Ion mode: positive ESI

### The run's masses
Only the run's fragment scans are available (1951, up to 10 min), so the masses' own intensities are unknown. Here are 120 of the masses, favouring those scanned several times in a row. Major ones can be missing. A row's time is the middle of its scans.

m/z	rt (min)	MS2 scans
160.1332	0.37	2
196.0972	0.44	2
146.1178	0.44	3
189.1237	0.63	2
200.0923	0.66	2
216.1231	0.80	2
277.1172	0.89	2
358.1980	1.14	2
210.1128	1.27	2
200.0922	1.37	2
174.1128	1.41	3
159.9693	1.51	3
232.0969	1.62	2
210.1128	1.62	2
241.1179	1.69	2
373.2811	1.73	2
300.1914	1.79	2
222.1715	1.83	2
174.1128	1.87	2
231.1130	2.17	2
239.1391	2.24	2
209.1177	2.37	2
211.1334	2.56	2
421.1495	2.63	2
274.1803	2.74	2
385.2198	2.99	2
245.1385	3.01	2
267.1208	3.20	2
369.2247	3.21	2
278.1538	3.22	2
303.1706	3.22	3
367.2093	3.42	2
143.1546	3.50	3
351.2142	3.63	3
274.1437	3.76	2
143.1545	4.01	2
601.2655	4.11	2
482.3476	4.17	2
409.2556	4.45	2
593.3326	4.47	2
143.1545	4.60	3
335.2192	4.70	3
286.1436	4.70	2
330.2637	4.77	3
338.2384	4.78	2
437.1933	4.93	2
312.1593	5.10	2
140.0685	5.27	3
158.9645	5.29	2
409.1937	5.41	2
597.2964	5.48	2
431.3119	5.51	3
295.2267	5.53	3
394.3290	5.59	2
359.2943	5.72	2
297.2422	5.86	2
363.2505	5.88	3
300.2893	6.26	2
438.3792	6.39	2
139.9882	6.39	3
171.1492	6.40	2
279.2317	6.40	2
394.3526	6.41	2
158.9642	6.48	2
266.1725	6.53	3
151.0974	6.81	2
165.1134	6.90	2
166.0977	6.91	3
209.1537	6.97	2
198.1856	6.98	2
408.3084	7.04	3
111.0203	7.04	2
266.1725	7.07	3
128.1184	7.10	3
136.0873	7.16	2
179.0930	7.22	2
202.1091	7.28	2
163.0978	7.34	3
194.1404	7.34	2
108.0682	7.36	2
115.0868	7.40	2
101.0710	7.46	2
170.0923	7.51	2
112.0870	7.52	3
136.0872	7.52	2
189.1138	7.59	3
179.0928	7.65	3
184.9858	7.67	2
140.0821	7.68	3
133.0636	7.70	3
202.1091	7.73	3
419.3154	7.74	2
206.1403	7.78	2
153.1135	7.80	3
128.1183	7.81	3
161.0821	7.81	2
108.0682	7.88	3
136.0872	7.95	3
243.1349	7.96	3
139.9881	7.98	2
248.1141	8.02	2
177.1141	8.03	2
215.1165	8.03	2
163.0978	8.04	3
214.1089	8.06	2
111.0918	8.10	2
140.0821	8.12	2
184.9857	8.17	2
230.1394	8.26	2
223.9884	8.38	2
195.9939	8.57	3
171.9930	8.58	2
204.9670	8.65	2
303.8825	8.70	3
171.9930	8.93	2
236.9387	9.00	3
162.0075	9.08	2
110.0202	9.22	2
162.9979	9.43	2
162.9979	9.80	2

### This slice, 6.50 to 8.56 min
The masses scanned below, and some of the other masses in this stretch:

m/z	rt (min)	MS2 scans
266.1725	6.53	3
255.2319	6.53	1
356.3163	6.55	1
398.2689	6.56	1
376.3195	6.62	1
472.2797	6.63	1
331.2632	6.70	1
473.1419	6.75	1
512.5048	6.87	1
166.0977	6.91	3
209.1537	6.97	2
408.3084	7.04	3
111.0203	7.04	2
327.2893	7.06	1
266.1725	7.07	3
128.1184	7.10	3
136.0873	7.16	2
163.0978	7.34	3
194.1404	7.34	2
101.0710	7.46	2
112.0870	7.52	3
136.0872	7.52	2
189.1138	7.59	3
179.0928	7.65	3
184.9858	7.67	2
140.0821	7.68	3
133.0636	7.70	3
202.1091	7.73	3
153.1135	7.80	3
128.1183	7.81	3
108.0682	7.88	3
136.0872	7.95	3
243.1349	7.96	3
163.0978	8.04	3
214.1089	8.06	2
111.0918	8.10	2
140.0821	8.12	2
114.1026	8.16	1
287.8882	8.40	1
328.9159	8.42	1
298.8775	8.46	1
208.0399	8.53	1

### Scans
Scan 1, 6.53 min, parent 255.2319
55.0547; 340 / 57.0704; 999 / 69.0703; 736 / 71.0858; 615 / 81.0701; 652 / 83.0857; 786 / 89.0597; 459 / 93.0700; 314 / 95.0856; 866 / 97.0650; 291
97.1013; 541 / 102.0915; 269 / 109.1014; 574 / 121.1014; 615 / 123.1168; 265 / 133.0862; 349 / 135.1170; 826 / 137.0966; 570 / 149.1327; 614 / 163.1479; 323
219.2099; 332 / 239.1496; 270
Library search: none. No formula scored well. Precursor loses 2 H2O to 219.2099. Fragments with one fitting formula: 123.1168 C9H15+, 109.1014 C8H13+, 97.1013 C7H13+, 97.0650 C6H9O+, 95.0856 C7H11+, 89.0597 C4H9O2+, 83.0857 C6H11+, 81.0701 C6H9+, 71.0858 C5H11+, 69.0703 C5H9+, 57.0704 C4H9+, 55.0547 C4H7+. Possible markers: 89.0597 (polyethylene glycol unit).

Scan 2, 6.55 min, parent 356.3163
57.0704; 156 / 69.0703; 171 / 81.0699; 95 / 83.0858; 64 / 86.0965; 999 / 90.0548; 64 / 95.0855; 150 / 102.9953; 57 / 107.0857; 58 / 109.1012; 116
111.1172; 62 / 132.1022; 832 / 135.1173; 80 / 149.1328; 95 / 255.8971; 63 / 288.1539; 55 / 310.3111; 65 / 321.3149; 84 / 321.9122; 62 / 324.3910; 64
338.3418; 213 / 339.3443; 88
Ion C21H42NO3+, likely [M+H]+ of C21H41NO3; structure open. Class: Carboxylic acids and derivatives.
Assigned peaks: 57.0704: C4H9+; 69.0703: C5H9+; 81.0699: C6H9+; 83.0858: C6H11+; 86.0965: C5H12N+; 90.0548: C3H8NO2+; 95.0855: C7H11+; 107.0857: C8H11+; 109.1012: C8H13+; 111.1172: C8H15+; 132.1022: C6H14NO2+; 135.1173: C10H15+; 149.1328: C11H17+; 310.3111: C20H40NO+

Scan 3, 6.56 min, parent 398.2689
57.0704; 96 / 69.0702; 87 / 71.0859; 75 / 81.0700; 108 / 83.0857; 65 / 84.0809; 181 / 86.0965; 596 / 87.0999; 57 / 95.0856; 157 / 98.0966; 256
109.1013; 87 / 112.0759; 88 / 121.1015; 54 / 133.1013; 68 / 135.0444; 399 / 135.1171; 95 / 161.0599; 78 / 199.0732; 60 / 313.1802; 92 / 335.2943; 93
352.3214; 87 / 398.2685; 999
Ion C25H36NO3+, likely [M+H]+ of C25H35NO3; structure open. Class: Benzodioxoles.
Candidates for C25H35NO3 [M+H]+, with the chance of each: 48% O=C(C=CCCCCCCCCC=Cc1ccc2c(c1)OCO2)N1CCCCC1; 52% none of these
Assigned peaks: 57.0704: C4H9+; 69.0702: C5H9+; 71.0859: C5H11+; 81.0700: C6H9+; 83.0857: C6H11+; 84.0809: C5H10N+; 86.0965: C5H12N+; 95.0856: C7H11+; 98.0966: C6H12N+; 109.1013: C8H13+; 112.0759: C6H10NO+; 121.1015: C9H13+; 133.1013: C10H13+; 135.0444: C8H7O2+; 135.1171: C10H15+; 161.0599: C10H9O2+; 313.1802: C20H25O3+; 398.2685: C25H36NO3+ precursor

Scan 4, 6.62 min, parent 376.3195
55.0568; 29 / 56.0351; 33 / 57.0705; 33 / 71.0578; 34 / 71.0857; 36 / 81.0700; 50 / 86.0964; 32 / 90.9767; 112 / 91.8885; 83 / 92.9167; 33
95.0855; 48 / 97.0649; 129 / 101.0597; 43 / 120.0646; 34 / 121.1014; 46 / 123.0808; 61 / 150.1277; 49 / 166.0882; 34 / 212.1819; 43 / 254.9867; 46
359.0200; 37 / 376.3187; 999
Ion formula C22H43NNaO2+; adduct and structure open. Another ion of the same compound would help confirm this.
Assigned peaks: 57.0705: C4H9+; 71.0857: C5H11+; 81.0700: C6H9+; 86.0964: C5H12N+; 95.0855: C7H11+; 97.0649: C6H9O+; 101.0597: C5H9O2+; 121.1014: C9H13+; 123.0808: C8H11O+; 150.1277: C10H16N+; 376.3187: C22H43NNaO2+ precursor

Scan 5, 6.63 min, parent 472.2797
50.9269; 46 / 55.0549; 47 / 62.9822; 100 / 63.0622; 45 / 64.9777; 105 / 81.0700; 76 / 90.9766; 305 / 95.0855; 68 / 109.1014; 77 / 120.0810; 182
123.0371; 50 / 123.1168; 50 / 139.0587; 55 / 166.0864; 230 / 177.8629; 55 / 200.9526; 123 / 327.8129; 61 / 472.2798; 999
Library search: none. No formula scored well. Fragments with one fitting formula: 123.1168 C9H15+, 120.0810 C8H10N+, 109.1014 C8H13+, 95.0855 C7H11+, 81.0700 C6H9+. Possible markers: 120.0810 (phenylalanine immonium).

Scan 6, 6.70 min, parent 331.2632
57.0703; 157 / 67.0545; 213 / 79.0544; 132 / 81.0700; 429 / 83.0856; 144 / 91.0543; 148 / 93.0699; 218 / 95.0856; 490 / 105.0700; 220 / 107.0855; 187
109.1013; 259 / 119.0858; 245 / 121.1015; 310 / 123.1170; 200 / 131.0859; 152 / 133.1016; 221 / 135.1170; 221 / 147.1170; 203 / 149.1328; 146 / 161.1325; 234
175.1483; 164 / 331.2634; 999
A weak lead: FA 22:4;O, C22H36O3, [M+H-H2O]+.
Assigned peaks: 57.0703: C4H9+; 67.0545: C5H7+; 79.0544: C6H7+; 81.0700: C6H9+; 83.0856: C6H11+; 91.0543: C7H7+; 93.0699: C7H9+; 95.0856: C7H11+; 105.0700: C8H9+; 107.0855: C8H11+; 109.1013: C8H13+; 119.0858: C9H11+; 121.1015: C9H13+; 123.1170: C9H15+; 131.0859: C10H11+; 133.1016: C10H13+; 135.1170: C10H15+; 147.1170: C11H15+; 149.1328: C11H17+; 161.1325: C12H17+; 175.1483: C13H19+; 331.2634: C22H35O2+ precursor

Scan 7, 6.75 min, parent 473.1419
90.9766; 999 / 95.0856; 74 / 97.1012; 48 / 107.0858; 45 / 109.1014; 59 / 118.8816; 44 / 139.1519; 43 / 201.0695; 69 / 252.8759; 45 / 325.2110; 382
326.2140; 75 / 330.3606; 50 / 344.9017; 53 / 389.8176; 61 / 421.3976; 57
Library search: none. No formula scored well. Fragments with one fitting formula: 109.1014 C8H13+, 95.0856 C7H11+.

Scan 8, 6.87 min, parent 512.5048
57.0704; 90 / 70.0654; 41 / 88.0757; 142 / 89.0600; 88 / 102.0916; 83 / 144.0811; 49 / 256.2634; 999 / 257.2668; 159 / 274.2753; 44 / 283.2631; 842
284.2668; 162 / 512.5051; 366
Ion formula C32H66NO3+; adduct and structure open.
Assigned peaks: 57.0704: C4H9+; 70.0654: C4H8N+; 88.0757: C4H10NO+; 102.0916: C5H12NO+; 256.2634: C16H34NO+; 274.2753: C16H36NO2+; 283.2631: C18H35O2+; 512.5051: C32H66NO3+ precursor

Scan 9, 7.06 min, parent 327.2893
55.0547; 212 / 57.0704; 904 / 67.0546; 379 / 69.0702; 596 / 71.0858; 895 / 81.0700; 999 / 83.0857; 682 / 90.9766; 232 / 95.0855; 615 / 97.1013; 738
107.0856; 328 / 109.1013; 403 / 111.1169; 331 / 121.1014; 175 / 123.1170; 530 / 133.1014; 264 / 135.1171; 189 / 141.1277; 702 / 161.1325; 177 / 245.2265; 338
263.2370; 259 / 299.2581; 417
Ion formula C20H39O3+; adduct and structure open.
Assigned peaks: 55.0547: C4H7+; 57.0704: C4H9+; 67.0546: C5H7+; 69.0702: C5H9+; 71.0858: C5H11+; 81.0700: C6H9+; 83.0857: C6H11+; 95.0855: C7H11+; 97.1013: C7H13+; 107.0856: C8H11+; 109.1013: C8H13+; 111.1169: C8H15+; 121.1014: C9H13+; 123.1170: C9H15+; 133.1014: C10H13+; 135.1171: C10H15+; 141.1277: C9H17O+; 161.1325: C12H17+; 245.2265: C18H29+; 263.2370: C18H31O+; 299.2581: C18H35O3+

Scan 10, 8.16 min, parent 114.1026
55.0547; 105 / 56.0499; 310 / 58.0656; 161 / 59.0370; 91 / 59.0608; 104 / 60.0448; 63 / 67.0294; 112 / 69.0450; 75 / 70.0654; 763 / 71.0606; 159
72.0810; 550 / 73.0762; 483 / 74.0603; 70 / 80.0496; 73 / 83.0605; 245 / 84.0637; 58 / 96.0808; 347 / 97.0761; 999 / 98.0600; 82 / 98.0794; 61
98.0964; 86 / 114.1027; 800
Ion formula C5H12N3+; adduct and structure open.
Assigned peaks: 55.0547: C4H7+; 56.0499: C3H6N+; 58.0656: C3H8N+; 59.0608: C2H7N2+; 69.0450: C3H5N2+; 70.0654: C4H8N+; 71.0606: C3H7N2+; 72.0810: C4H10N+; 73.0762: C3H9N2+; 83.0605: C4H7N2+; 97.0761: C5H9N2+; 114.1027: C5H12N3+ precursor

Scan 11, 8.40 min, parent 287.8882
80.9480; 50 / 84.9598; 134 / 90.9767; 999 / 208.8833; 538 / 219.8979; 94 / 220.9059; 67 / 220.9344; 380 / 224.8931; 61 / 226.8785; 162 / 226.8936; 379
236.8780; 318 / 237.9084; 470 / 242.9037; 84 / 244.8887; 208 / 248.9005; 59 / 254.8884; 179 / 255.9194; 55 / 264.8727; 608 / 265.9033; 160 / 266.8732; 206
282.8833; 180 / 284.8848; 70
Likely inorganic or metal-containing ion.

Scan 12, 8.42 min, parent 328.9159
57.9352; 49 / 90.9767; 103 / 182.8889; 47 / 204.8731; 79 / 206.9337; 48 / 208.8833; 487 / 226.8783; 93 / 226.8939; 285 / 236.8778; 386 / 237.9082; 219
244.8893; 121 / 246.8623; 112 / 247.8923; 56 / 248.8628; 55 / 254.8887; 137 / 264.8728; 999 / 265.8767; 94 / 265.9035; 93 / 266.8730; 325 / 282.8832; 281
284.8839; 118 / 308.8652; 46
Likely inorganic or metal-containing ion.

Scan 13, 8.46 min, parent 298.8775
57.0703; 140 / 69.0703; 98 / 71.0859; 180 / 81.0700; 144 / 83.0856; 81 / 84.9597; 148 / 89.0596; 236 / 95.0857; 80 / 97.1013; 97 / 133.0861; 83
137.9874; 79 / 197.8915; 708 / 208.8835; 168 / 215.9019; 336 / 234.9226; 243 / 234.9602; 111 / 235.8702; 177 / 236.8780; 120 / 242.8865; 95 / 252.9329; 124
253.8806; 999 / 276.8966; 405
Likely inorganic or metal-containing ion.

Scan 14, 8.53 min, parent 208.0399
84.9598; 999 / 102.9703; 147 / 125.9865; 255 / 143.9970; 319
Probably not a sample metabolite as such: calcium adduct ion, CaC7H10N3O2+.

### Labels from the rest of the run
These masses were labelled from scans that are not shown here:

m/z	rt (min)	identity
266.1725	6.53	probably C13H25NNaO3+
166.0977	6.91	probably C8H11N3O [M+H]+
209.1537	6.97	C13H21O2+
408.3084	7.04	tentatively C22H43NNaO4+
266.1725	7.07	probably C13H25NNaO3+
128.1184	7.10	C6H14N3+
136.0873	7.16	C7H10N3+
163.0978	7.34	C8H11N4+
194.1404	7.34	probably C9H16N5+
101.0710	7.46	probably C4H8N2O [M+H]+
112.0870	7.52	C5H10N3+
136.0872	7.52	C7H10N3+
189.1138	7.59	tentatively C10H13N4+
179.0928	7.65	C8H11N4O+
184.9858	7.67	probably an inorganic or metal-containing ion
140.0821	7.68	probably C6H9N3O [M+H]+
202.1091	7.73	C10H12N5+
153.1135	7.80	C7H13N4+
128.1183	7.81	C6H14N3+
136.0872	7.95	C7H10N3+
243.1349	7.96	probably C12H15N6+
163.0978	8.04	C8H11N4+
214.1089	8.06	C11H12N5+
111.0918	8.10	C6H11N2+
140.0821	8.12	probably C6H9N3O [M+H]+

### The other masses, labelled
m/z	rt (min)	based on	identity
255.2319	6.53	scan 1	unassigned
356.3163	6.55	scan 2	probably C21H41NO3 [M+H]+
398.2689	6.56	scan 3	probably C25H35NO3 [M+H]+
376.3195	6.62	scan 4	probably C22H43NNaO2+
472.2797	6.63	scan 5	unassigned
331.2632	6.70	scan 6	tentatively FA 22:4;O, C22H36O3 [M+H-H2O]+
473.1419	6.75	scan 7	unassigned
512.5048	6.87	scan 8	C32H66NO3+
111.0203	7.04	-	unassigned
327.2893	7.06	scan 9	C20H39O3+
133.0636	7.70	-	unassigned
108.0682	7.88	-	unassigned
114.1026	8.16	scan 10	C5H12N3+
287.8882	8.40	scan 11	probably an inorganic or metal-containing ion
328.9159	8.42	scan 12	probably an inorganic or metal-containing ion
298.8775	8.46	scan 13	probably an inorganic or metal-containing ion
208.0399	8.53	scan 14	probably a calcium adduct ion